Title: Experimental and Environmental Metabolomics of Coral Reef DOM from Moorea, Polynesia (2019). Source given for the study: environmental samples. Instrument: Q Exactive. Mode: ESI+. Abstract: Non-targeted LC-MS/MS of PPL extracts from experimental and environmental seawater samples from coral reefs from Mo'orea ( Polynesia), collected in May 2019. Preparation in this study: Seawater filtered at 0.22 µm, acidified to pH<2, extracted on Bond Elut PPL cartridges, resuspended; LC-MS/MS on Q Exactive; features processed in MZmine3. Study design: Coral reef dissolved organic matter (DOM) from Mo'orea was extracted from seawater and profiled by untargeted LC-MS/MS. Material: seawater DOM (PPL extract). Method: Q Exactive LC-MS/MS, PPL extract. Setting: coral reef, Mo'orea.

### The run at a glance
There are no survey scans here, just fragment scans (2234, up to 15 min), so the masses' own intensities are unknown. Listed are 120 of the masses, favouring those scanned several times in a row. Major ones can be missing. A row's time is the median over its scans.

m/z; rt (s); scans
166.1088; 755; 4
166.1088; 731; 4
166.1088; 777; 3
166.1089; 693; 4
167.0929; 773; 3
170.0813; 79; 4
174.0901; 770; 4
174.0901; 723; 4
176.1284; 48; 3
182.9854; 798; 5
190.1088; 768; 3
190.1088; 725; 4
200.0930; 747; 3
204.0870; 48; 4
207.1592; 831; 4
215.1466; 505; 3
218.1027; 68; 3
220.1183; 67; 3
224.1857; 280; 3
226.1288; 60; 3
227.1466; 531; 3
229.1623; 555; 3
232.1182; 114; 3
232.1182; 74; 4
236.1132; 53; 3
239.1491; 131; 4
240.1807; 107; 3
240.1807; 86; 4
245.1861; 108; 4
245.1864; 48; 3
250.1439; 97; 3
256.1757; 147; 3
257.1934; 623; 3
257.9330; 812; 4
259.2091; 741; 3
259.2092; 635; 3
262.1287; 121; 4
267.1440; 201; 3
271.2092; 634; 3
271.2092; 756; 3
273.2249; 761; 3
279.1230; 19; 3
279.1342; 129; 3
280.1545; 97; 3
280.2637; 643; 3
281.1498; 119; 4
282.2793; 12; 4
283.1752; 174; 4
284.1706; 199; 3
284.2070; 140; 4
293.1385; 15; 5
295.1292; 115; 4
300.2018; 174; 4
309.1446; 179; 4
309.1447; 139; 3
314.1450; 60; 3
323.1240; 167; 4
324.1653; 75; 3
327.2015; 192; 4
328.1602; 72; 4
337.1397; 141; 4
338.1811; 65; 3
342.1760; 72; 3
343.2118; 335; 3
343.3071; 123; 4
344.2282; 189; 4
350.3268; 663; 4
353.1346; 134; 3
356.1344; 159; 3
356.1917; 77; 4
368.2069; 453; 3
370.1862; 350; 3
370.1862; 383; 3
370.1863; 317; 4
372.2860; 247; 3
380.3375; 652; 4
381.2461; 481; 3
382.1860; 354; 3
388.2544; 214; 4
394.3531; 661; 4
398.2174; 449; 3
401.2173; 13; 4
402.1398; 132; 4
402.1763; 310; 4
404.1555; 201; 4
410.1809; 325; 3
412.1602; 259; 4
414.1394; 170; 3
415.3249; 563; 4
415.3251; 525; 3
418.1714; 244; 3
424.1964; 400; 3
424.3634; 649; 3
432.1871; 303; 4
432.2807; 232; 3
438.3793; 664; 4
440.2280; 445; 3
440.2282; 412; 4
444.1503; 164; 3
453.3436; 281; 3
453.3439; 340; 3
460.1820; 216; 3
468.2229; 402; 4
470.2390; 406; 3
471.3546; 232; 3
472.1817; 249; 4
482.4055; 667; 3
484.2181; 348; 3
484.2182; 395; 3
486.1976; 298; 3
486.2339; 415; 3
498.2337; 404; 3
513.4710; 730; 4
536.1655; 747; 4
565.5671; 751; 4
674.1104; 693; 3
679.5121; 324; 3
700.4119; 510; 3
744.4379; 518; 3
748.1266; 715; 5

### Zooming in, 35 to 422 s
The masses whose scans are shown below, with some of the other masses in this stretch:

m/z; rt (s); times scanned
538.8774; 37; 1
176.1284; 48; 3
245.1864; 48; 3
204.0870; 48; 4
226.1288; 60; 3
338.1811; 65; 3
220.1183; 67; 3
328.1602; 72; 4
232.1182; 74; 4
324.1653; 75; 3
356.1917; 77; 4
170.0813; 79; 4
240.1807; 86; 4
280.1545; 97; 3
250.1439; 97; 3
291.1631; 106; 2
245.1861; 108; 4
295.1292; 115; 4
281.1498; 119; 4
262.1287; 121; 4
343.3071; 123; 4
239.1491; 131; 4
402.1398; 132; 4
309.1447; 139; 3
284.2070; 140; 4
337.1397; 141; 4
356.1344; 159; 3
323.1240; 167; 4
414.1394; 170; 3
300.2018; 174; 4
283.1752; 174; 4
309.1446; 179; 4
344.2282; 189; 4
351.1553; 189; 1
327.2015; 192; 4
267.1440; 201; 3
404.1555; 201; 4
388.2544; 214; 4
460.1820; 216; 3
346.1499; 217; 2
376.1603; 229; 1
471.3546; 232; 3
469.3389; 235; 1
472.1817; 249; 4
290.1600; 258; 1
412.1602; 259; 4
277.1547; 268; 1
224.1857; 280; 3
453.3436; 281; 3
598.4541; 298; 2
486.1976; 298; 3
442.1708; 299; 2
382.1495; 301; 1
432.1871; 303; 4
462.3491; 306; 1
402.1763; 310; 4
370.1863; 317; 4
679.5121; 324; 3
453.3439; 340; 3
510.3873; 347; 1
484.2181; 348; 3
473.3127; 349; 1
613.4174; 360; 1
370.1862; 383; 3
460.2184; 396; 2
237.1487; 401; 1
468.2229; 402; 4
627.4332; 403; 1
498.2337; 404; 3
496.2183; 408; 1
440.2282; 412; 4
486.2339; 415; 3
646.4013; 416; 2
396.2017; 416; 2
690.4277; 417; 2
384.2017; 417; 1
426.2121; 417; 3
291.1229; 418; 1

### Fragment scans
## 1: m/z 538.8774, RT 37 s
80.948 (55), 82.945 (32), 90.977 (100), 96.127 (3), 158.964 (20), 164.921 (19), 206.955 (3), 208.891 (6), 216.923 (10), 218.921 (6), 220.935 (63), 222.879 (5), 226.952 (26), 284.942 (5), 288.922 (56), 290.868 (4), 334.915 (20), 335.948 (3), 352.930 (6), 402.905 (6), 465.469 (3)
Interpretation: Reads as inorganic or metal-containing ion. Confidence 0.80.

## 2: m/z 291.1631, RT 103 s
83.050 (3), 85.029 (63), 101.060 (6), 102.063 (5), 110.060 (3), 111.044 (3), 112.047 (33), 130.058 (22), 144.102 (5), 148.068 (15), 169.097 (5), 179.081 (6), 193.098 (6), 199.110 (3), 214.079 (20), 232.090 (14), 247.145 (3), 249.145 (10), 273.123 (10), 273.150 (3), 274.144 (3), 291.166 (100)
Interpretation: Neutral losses: C3H9N to 232.090. By mass alone: 101.060 C5H9O2+, 85.029 C4H5O2+, 83.050 C5H7O+.

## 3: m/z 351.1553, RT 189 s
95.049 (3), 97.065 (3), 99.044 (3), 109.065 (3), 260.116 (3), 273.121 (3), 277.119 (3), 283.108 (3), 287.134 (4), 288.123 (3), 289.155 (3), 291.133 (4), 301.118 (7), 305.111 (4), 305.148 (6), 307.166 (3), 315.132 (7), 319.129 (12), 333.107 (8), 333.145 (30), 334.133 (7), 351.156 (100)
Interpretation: Best ion formula, uncertain: C17H23N2O6+. Confidence 0.85.
Peak assignments: 95.049: C6H7O+; 97.065: C6H9O+; 99.044: C5H7O2+; 109.065: C7H9O+; 273.121: C12H19NO6+•; 277.119: C14H17N2O4+ (loss of C3H6O2); 283.108: C16H15N2O3+; 288.123: C16H18NO4+ (loss of CH5NO2); 289.155: C16H21N2O3+ (loss of CH2O3); 291.133: C15H19N2O4+ (loss of C2H4O2); 301.118: C16H17N2O4+; 307.166: C16H23N2O4+ (loss of CO2); 319.129: C16H19N2O5+ (loss of CH4O); 333.145: C17H21N2O5+ (loss of H2O); 351.156: precursor

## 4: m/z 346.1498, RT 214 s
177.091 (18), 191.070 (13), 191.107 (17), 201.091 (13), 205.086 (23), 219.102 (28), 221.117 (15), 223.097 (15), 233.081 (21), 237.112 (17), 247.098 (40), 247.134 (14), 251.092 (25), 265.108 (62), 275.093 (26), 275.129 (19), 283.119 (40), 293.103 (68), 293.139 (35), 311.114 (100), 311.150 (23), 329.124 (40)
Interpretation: Likely formula C15H20O8 ([M+NH4]+, ion C15H24NO8+). Confidence 0.99.
Peak assignments: 177.091: C11H13O2+; 191.107: C12H15O2+; 201.091: C13H13O2+; 205.086: C12H13O3+; 219.102: C13H15O3+; 221.117: C13H17O3+; 223.097: C12H15O4+; 233.081: C13H13O4+; 237.112: C13H17O4+; 247.098: C14H15O4+; 251.092: C13H15O5+; 283.119: C14H19O6+ (loss of CH5NO2); 329.124: C15H21O8+ (loss of NH3)

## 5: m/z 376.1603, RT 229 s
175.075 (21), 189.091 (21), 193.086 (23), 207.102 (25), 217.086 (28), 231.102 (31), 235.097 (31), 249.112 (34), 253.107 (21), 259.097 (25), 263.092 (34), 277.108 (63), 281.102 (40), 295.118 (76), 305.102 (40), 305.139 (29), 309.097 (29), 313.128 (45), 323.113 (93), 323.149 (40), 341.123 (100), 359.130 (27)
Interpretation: Likely formula C16H22O9 ([M+NH4]+, ion C16H26NO9+). Confidence 0.99.
Peak assignments: 175.075: C11H11O2+; 189.091: C12H13O2+; 193.086: C11H13O3+; 207.102: C12H15O3+; 217.086: C13H13O3+; 231.102: C14H15O3+; 235.097: C13H15O4+; 249.112: C14H17O4+; 253.107: C13H17O5+; 259.097: C15H15O4+; 263.092: C14H15O5+; 277.108: C15H17O5+; 281.102: C14H17O6+; 295.118: C15H19O6+; 305.102: C16H17O6+; 309.097: C15H17O7+; 313.128: C15H21O7+ (loss of CH5NO2); 323.113: C16H19O7+ (loss of 2 H2O + NH3); 341.123: C16H21O8+ (loss of H2O + NH3)

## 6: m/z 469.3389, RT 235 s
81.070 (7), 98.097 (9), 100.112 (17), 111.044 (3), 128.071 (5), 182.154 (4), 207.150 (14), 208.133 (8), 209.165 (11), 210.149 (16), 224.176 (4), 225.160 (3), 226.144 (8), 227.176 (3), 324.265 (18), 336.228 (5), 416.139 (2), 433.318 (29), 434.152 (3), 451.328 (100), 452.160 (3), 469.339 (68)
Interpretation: Likely formula C24H44N4O5 ([M+H]+, ion C24H45N4O5+). Confidence 0.95. Likely class: Lactams.
Peak assignments: 81.070: C6H9+; 98.097: C6H12N+; 100.112: C6H14N+; 128.071: C6H10NO2+; 182.154: C11H20NO+; 207.150: C12H19N2O+; 208.133: C12H18NO2+; 209.165: C12H21N2O+; 210.149: C12H20NO2+; 224.176: C12H22N3O+; 226.144: C12H20NO3+; 324.265: C18H34N3O2+; 336.228: C18H30N3O3+; 433.318: C24H41N4O3+ (loss of 2 H2O); 451.328: C24H43N4O4+ (loss of H2O); 469.339: precursor

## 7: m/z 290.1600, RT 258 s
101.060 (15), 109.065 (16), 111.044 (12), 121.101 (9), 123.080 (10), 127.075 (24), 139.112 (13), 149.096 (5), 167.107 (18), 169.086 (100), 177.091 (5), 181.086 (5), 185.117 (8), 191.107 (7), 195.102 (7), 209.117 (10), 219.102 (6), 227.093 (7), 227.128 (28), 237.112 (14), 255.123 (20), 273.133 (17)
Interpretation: Composition C13H24NO6+; not identified further. Confidence 0.99.
Peak assignments: 101.060: C5H9O2+; 109.065: C7H9O+; 111.044: C6H7O2+; 121.101: C9H13+; 123.080: C8H11O+; 127.075: C7H11O2+; 139.112: C9H15O+; 149.096: C10H13O+; 167.107: C10H15O2+; 169.086: C9H13O3+; 177.091: C11H13O2+; 181.086: C10H13O3+; 185.117: C10H17O3+; 191.107: C12H15O2+; 195.102: C11H15O3+; 209.117: C12H17O3+; 219.102: C13H15O3+; 227.128: C12H19O4+ (loss of CH5NO2); 237.112: C13H17O4+ (loss of 2 H2O + NH3); 255.123: C13H19O5+ (loss of H2O + NH3); 273.133: C13H21O6+ (loss of NH3)

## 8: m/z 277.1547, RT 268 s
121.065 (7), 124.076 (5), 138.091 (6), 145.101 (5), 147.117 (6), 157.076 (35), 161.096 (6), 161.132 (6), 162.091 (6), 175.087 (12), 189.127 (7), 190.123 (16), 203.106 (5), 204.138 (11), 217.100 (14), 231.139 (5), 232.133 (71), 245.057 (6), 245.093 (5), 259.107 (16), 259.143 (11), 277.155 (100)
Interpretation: Best ion formula, uncertain: C15H21N2O3+. Confidence 0.62.
Peak assignments: 121.065: C8H9O+; 124.076: C7H10NO+; 138.091: C8H12NO+; 145.101: C11H13+; 147.117: C11H15+; 157.076: C10H9N2+; 161.096: C11H13O+; 161.132: C12H17+; 162.091: C10H12NO+; 175.087: C10H11N2O+; 189.127: C13H17O+ (loss of C2H4N2O2); 190.123: C12H16NO+ (loss of C3H5NO2); 204.138: C13H18NO+ (loss of C2H3NO2); 232.133: C14H18NO2+ (loss of CH3NO); 277.155: precursor

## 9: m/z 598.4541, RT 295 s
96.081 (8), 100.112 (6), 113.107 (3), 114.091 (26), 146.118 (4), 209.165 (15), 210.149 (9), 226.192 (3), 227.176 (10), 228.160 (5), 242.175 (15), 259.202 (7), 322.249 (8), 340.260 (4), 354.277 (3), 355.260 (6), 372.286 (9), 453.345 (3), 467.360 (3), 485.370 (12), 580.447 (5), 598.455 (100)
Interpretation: Likely formula C31H59N5O6 ([M+H]+, ion C31H60N5O6+). Confidence 0.99.
Peak assignments: 96.081: C6H10N+; 100.112: C6H14N+; 113.107: C6H13N2+; 114.091: C6H12NO+; 146.118: C7H16NO2+; 209.165: C12H21N2O+; 210.149: C12H20NO2+; 226.192: C12H24N3O+; 227.176: C12H23N2O2+; 228.160: C12H22NO3+; 242.175: C13H24NO3+; 259.202: C13H27N2O3+; 322.249: C18H32N3O2+; 340.260: C18H34N3O3+; 355.260: C19H35N2O4+; 372.286: C19H38N3O4+; 453.345: C24H45N4O4+; 467.360: C25H47N4O4+; 485.370: C25H49N4O5+; 598.455: precursor
Ranked candidates for C31H59N5O6 [M+H]+: COC(=O)CCCCCNC(=O)CCCCCNC(=O)CCCCCNC(=O)CCCCCNC(=O)CCCCCN (in silico) (18%); other (82%)

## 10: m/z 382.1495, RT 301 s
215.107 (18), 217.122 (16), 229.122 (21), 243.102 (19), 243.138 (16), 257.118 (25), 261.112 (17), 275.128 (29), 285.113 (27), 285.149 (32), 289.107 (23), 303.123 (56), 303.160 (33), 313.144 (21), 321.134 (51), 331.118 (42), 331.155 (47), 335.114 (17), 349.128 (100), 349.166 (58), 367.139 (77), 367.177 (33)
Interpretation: Likely calcium adduct ion: CaC13H27N4O5Na+. Confidence 0.69.

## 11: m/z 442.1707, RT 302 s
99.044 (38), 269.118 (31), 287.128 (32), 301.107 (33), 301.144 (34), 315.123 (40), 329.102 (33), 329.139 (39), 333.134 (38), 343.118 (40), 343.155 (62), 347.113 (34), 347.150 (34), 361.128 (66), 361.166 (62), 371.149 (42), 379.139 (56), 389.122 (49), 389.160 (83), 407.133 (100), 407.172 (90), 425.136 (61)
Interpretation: Likely formula C20H24O10 ([M+NH4]+, ion C20H28NO10+). Confidence 0.96.
Peak assignments: 99.044: C5H7O2+; 269.118: C17H17O3+; 287.128: C17H19O4+; 301.107: C17H17O5+; 301.144: C18H21O4+; 315.123: C18H19O5+; 329.102: C18H17O6+; 329.139: C19H21O5+; 333.134: C18H21O6+; 343.118: C19H19O6+; 347.113: C18H19O7+; 347.150: C19H23O6+ (loss of CH5NO4); 361.128: C19H21O7+; 379.139: C19H23O8+ (loss of CH5NO2); 407.133: C20H23O9+ (loss of H2O + NH3)

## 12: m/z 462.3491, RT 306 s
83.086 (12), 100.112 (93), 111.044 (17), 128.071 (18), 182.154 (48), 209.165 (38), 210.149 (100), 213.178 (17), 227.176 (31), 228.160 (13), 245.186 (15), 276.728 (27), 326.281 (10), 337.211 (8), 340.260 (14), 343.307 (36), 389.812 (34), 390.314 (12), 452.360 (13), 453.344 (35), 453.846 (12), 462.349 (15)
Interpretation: By mass alone: 128.071 C6H10NO2+, 111.044 C6H7O2+, 100.112 C6H14N+, 83.086 C6H11+.

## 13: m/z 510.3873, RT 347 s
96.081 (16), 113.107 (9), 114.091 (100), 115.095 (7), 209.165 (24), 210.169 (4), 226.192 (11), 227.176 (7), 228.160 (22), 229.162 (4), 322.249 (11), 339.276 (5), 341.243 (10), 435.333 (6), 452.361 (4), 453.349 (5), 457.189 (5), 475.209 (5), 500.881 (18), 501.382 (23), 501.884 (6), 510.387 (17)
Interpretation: By mass alone: 114.091 C6H12NO+, 113.107 C6H13N2+, 96.081 C6H10N+.

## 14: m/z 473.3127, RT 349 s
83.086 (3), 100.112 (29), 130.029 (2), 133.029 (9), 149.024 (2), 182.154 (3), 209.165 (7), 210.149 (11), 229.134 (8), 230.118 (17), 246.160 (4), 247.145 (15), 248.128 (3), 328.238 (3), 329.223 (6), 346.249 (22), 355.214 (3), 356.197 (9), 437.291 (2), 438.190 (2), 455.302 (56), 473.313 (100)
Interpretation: Likely formula C26H40N4O4 ([M+H]+, ion C26H41N4O4+). Confidence 0.98.
Peak assignments: 83.086: C6H11+; 100.112: C6H14N+; 133.029: C8H5O2+; 182.154: C11H20NO+; 209.165: C12H21N2O+; 210.149: C12H20NO2+; 229.134: C14H17N2O+; 230.118: C14H16NO2+; 246.160: C14H20N3O+; 247.145: C14H19N2O2+; 248.128: C14H18NO3+; 328.238: C20H30N3O+; 329.223: C20H29N2O2+; 346.249: C20H32N3O2+; 355.214: C20H27N4O2+; 356.197: C20H26N3O3+; 455.302: C26H39N4O3+ (loss of H2O); 473.313: precursor

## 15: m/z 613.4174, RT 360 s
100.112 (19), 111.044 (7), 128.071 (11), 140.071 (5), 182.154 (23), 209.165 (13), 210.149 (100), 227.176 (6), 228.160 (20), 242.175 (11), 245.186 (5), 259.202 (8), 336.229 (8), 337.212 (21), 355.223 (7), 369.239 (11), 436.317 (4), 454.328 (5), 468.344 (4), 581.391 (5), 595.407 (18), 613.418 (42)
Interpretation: Likely formula C31H56N4O8 ([M+H]+, ion C31H57N4O8+). Confidence 0.91. Likely class: Fatty Acyls.
Peak assignments: 100.112: C6H14N+; 111.044: C6H7O2+; 128.071: C6H10NO2+; 140.071: C7H10NO2+; 182.154: C11H20NO+; 209.165: C12H21N2O+; 210.149: C12H20NO2+; 227.176: C12H23N2O2+; 228.160: C12H22NO3+; 242.175: C13H24NO3+; 245.186: C12H25N2O3+; 259.202: C13H27N2O3+; 336.229: C18H30N3O3+; 337.212: C18H29N2O4+; 355.223: C18H31N2O5+; 369.239: C19H33N2O5+; 436.317: C24H42N3O4+; 454.328: C24H44N3O5+; 581.391: C30H53N4O7+ (loss of CH4O); 595.407: C31H55N4O7+ (loss of H2O); 613.418: precursor

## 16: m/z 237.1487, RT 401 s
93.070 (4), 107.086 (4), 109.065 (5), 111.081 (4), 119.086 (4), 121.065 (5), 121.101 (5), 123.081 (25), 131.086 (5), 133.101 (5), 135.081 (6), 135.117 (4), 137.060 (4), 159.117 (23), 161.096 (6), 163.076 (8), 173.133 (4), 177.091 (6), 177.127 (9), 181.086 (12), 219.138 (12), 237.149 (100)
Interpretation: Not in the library, but it fragments like Eremofortin B (C=C(C)C1CC2(C)C(=CC1=O)C1OC1C(O)C2C) offset by -12.0000 = -C. So [M+H]+ of C14H20O3. The formula is firmer than the structure.
Peak assignments: 93.070: C7H9+; 107.086: C8H11+; 109.065: C7H9O+; 111.081: C7H11O+; 119.086: C9H11+; 121.065: C8H9O+; 121.101: C9H13+; 123.081: C8H11O+; 131.086: C10H11+; 133.101: C10H13+; 135.081: C9H11O+; 135.117: C10H15+; 137.060: C8H9O2+; 159.117: C12H15+ (loss of C2H6O3); 161.096: C11H13O+ (loss of C3H8O2); 163.076: C10H11O2+ (loss of C4H10O); 173.133: C13H17+ (loss of CH2O2 + H2O); 177.091: C11H13O2+ (loss of C3H8O); 177.127: C12H17O+ (loss of C2H4O2); 181.086: C10H13O3+ (loss of C4H8); 219.138: C14H19O2+ (loss of H2O); 237.149: precursor

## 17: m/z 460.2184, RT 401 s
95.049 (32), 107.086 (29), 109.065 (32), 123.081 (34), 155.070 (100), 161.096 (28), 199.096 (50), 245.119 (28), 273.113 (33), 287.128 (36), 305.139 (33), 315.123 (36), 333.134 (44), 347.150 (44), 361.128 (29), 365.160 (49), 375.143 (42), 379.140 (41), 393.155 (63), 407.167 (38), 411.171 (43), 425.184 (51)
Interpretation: Likely formula C21H30O10 ([M+NH4]+, ion C21H34NO10+). Confidence 0.95.
Peak assignments: 95.049: C6H7O+; 107.086: C8H11+; 109.065: C7H9O+; 123.081: C8H11O+; 155.070: C8H11O3+; 161.096: C11H13O+; 199.096: C10H15O4+; 315.123: C18H19O5+; 333.134: C18H21O6+; 347.150: C19H23O6+; 361.128: C19H21O7+; 365.160: C19H25O7+; 375.143: C20H23O7+; 379.140: C19H23O8+; 393.155: C20H25O8+

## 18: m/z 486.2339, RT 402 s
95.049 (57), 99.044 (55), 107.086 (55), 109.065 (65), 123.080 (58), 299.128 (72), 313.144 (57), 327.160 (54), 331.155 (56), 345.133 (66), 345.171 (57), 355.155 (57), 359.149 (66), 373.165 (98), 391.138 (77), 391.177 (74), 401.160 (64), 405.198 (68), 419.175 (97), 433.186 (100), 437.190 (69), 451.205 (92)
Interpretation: Likely formula C23H32O10 ([M+NH4]+, ion C23H36NO10+). Confidence 0.91.
Peak assignments: 95.049: C6H7O+; 99.044: C5H7O2+; 107.086: C8H11+; 109.065: C7H9O+; 123.080: C8H11O+; 327.160: C20H23O4+; 345.171: C20H25O5+; 355.155: C21H23O5+; 359.149: C20H23O6+; 373.165: C21H25O6+; 391.138: C20H23O8+; 401.160: C22H25O7+; 433.186: C23H29O8+ (loss of 2 H2O + NH3)

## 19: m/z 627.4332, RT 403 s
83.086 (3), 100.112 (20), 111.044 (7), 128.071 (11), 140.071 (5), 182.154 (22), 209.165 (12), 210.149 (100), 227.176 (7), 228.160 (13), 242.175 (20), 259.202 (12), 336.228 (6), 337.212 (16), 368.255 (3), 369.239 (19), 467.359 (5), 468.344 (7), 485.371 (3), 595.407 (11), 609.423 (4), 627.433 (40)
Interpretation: Likely formula C32H58N4O8 ([M+H]+, ion C32H59N4O8+). Confidence 0.99. Likely class: Fatty Acyls.
Peak assignments: 100.112: C6H14N+; 111.044: C6H7O2+; 128.071: C6H10NO2+; 140.071: C7H10NO2+; 182.154: C11H20NO+; 209.165: C12H21N2O+; 210.149: C12H20NO2+; 227.176: C12H23N2O2+; 228.160: C12H22NO3+; 242.175: C13H24NO3+; 259.202: C13H27N2O3+; 336.228: C18H30N3O3+; 337.212: C18H29N2O4+; 369.239: C19H33N2O5+; 468.344: C25H46N3O5+; 595.407: C31H55N4O7+ (loss of CH4O); 627.433: precursor

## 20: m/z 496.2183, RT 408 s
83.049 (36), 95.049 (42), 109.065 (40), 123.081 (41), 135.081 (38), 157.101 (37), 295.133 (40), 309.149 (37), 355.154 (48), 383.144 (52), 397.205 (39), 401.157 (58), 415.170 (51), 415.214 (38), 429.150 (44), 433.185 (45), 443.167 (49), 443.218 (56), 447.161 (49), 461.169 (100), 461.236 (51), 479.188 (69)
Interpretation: Composition C24H34NO10+; not identified further. Confidence 0.98.
Peak assignments: 83.049: C5H7O+; 95.049: C6H7O+; 109.065: C7H9O+; 123.081: C8H11O+; 135.081: C9H11O+; 157.101: C12H13+; 355.154: C21H23O5+; 433.185: C23H29O8+ (loss of CH5NO2)

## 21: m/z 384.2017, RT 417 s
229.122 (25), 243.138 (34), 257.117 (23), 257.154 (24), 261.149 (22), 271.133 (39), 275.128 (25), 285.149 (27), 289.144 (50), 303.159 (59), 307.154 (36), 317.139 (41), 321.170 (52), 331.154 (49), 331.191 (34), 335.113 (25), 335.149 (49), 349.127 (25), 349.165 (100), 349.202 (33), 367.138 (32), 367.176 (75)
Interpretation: Likely formula C19H26O7 ([M+NH4]+, ion C19H30NO7+). Confidence 0.98.
Peak assignments: 243.138: C16H19O2+; 257.117: C16H17O3+; 257.154: C17H21O2+; 261.149: C16H21O3+; 271.133: C17H19O3+; 275.128: C16H19O4+; 285.149: C18H21O3+; 289.144: C17H21O4+; 303.159: C18H23O4+; 307.154: C17H23O5+ (loss of C2H7NO2); 317.139: C18H21O5+; 321.170: C18H25O5+ (loss of CH5NO2); 331.154: C19H23O5+ (loss of 2 H2O + NH3); 335.149: C18H23O6+; 349.165: C19H25O6+ (loss of H2O + NH3); 367.176: C19H27O7+ (loss of NH3)

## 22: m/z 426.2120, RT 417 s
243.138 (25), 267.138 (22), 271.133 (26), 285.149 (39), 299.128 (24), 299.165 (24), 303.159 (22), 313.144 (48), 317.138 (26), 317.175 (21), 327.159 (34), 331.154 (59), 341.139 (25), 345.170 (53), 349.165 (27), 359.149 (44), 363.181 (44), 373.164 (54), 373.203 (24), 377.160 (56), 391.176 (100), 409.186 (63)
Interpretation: Likely formula C21H28O8 ([M+NH4]+, ion C21H32NO8+). Confidence 0.97.
Peak assignments: 243.138: C16H19O2+; 267.138: C18H19O2+; 285.149: C18H21O3+; 299.128: C18H19O4+; 299.165: C19H23O3+; 303.159: C18H23O4+; 313.144: C19H21O4+; 317.138: C18H21O5+; 317.175: C19H25O4+; 327.159: C20H23O4+; 331.154: C19H23O5+; 341.139: C20H21O5+; 345.170: C20H25O5+; 349.165: C19H25O6+ (loss of C2H7NO2); 359.149: C20H23O6+; 363.181: C20H27O6+ (loss of CH5NO2); 373.164: C21H25O6+ (loss of 2 H2O + NH3); 377.160: C20H25O7+; 391.176: C21H27O7+ (loss of H2O + NH3); 409.186: C21H29O8+ (loss of NH3)

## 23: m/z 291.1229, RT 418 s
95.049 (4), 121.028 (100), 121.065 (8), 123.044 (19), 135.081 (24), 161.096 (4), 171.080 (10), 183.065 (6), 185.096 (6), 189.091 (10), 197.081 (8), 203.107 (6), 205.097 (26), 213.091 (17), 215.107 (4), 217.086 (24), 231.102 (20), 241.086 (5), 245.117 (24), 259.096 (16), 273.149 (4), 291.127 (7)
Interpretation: Composition C16H19O5+; not identified further. Confidence 0.99.
Peak assignments: 121.028: C7H5O2+; 121.065: C8H9O+; 123.044: C7H7O2+; 135.081: C9H11O+; 161.096: C11H13O+; 171.080: C12H11O+; 183.065: C9H11O4+; 185.096: C13H13O+; 189.091: C12H13O2+; 197.081: C10H13O4+ (loss of C6H6O); 203.107: C13H15O2+ (loss of C3H4O3); 213.091: C14H13O2+ (loss of C2H6O3); 215.107: C14H15O2+ (loss of C2H4O3); 217.086: C13H13O3+ (loss of C3H6O2); 231.102: C14H15O3+ (loss of C2H4O2); 241.086: C15H13O3+; 245.117: C15H17O3+ (loss of CH2O2); 259.096: C15H15O4+ (loss of CH4O)

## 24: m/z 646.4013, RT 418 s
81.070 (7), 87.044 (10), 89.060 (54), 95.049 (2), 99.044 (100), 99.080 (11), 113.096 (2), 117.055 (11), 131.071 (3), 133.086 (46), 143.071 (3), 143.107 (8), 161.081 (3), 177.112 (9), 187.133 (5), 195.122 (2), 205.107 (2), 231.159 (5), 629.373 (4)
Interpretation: Likely formula C29H56O14 ([M+NH4]+, ion C29H60NO14+). Confidence 0.98. Likely class: Carboxylic acids and derivatives.
Peak assignments: 81.070: C6H9+; 87.044: C4H7O2+; 89.060: C4H9O2+; 99.044: C5H7O2+; 99.080: C6H11O+; 117.055: C5H9O3+; 133.086: C6H13O3+; 143.107: C8H15O2+; 177.112: C8H17O4+; 187.133: C10H19O3+; 231.159: C12H23O4+
Ranked candidates for C29H56O14 [M+NH4]+: C#CCOCCOCCOCCOCCOCCOCCOCCOCCOCCOCCOCCOCCOCCO (21%); other (79%)

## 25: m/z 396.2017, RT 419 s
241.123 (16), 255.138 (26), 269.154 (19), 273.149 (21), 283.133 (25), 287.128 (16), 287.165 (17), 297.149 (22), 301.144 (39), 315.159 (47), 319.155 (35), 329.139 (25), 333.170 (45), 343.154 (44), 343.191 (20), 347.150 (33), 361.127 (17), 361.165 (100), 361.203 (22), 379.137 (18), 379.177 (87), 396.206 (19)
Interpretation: Likely formula C20H26O7 ([M+NH4]+, ion C20H30NO7+). Confidence 0.97.
Peak assignments: 255.138: C17H19O2+; 269.154: C18H21O2+; 273.149: C17H21O3+; 283.133: C18H19O3+; 287.128: C17H19O4+; 287.165: C18H23O3+; 297.149: C19H21O3+; 301.144: C18H21O4+; 315.159: C19H23O4+; 319.155: C18H23O5+ (loss of C2H7NO2); 329.139: C19H21O5+; 333.170: C19H25O5+ (loss of CH5NO2); 343.154: C20H23O5+ (loss of 2 H2O + NH3); 347.150: C19H23O6+; 361.165: C20H25O6+ (loss of H2O + NH3); 379.177: C20H27O7+ (loss of NH3); 396.206: precursor

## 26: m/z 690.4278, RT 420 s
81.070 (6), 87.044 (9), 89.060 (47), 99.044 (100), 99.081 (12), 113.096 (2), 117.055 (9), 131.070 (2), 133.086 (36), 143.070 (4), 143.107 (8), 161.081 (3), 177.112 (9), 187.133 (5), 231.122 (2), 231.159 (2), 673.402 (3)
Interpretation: Likely formula C31H60O15 ([M+NH4]+, ion C31H64NO15+). Confidence 0.99. Likely class: Organooxygen compounds.
Peak assignments: 81.070: C6H9+; 87.044: C4H7O2+; 89.060: C4H9O2+; 99.044: C5H7O2+; 99.081: C6H11O+; 117.055: C5H9O3+; 133.086: C6H13O3+; 143.107: C8H15O2+; 177.112: C8H17O4+; 187.133: C10H19O3+
Ranked candidates for C31H60O15 [M+NH4]+: C#CCOCCOCCOCCOCCOCCOCCOCCOCCOCCOCCOCCOCCOCCOCCO (19%); C=CC(=O)OCCOCCOCCOCCOCCOCCOCCOCCOCCOCCOCCOCCOCCOCC (6%); other (75%)

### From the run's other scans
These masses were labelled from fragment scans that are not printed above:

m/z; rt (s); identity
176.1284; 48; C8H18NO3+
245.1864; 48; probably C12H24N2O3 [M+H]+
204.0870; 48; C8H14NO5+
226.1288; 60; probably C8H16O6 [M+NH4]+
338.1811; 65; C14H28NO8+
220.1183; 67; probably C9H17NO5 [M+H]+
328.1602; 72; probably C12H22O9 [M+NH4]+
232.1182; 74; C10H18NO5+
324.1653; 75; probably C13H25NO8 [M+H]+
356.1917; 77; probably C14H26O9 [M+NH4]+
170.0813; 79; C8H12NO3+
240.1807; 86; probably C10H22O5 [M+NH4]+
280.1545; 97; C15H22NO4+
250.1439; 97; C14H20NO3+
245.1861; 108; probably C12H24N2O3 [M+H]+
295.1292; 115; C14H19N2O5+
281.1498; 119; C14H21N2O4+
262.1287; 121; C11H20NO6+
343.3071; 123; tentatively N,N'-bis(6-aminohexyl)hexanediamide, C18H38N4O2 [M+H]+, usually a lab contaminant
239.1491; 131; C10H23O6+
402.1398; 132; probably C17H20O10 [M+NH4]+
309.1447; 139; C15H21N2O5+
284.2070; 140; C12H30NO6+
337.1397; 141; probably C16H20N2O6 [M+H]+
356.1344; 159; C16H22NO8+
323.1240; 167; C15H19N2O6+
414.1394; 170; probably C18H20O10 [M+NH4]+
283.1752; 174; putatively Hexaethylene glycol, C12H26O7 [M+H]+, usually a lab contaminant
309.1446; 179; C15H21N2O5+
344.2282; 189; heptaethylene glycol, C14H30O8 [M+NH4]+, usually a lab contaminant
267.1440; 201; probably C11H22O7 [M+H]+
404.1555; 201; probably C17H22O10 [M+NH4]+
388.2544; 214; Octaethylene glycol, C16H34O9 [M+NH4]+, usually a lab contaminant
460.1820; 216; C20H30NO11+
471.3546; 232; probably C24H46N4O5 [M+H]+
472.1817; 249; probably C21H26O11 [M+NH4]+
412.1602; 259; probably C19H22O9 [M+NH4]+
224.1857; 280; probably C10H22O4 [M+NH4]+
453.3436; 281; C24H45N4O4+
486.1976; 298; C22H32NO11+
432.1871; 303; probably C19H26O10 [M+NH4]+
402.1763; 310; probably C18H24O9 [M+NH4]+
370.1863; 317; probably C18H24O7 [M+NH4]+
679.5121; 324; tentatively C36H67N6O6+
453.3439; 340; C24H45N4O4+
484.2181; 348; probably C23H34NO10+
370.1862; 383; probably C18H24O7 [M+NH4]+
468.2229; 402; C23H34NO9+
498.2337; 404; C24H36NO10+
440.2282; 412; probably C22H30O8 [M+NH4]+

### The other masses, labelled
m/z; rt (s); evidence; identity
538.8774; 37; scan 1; probably an inorganic or metal-containing ion
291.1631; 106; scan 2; not assigned
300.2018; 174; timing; probably [M+NH4]+ of the molecule that gives 283.1752 (putatively Hexaethylene glycol), usually a lab contaminant
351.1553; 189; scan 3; tentatively C17H23N2O6+
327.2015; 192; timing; probably [M+H]+ of the molecule that gives 344.2282 (heptaethylene glycol), usually a lab contaminant
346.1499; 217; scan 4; probably C15H20O8 [M+NH4]+
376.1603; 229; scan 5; probably C16H22O9 [M+NH4]+
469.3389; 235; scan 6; probably C24H44N4O5 [M+H]+
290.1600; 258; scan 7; C13H24NO6+
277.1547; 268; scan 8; tentatively C15H21N2O3+
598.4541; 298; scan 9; probably C31H59N5O6 [M+H]+
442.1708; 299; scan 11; probably C20H24O10 [M+NH4]+
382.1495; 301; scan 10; probably a calcium adduct ion
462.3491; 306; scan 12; not assigned
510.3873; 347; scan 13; not assigned
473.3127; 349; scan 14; probably C26H40N4O4 [M+H]+
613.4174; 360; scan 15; probably C31H56N4O8 [M+H]+
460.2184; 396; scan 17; probably C21H30O10 [M+NH4]+
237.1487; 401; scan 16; probably C14H20O3 [M+H]+
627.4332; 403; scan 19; probably C32H58N4O8 [M+H]+
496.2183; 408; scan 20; C24H34NO10+
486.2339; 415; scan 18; probably C23H32O10 [M+NH4]+
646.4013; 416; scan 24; probably C29H56O14 [M+NH4]+, in a PEG-type series, so probably a contaminant
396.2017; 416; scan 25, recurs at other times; probably C20H26O7 [M+NH4]+ (perhaps background, or a peak's tail)
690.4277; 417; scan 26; probably C31H60O15 [M+NH4]+, in a PEG-type series, so probably a contaminant
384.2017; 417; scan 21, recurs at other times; probably C19H26O7 [M+NH4]+ (perhaps background, or a peak's tail)
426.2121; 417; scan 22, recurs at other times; probably C21H28O8 [M+NH4]+ (perhaps background, or a peak's tail)
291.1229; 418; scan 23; C16H19O5+

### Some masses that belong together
- At 174 s, 2 masses probably come from one molecule, putatively Hexaethylene glycol (C12H26O7), usually a lab contaminant: 283.1752 [M+H]+ and 300.2018 [M+NH4]+.
- At 189 s, 2 masses probably come from one molecule, heptaethylene glycol (C14H30O8), usually a lab contaminant: 344.2282 [M+NH4]+ and 327.2015 [M+H]+.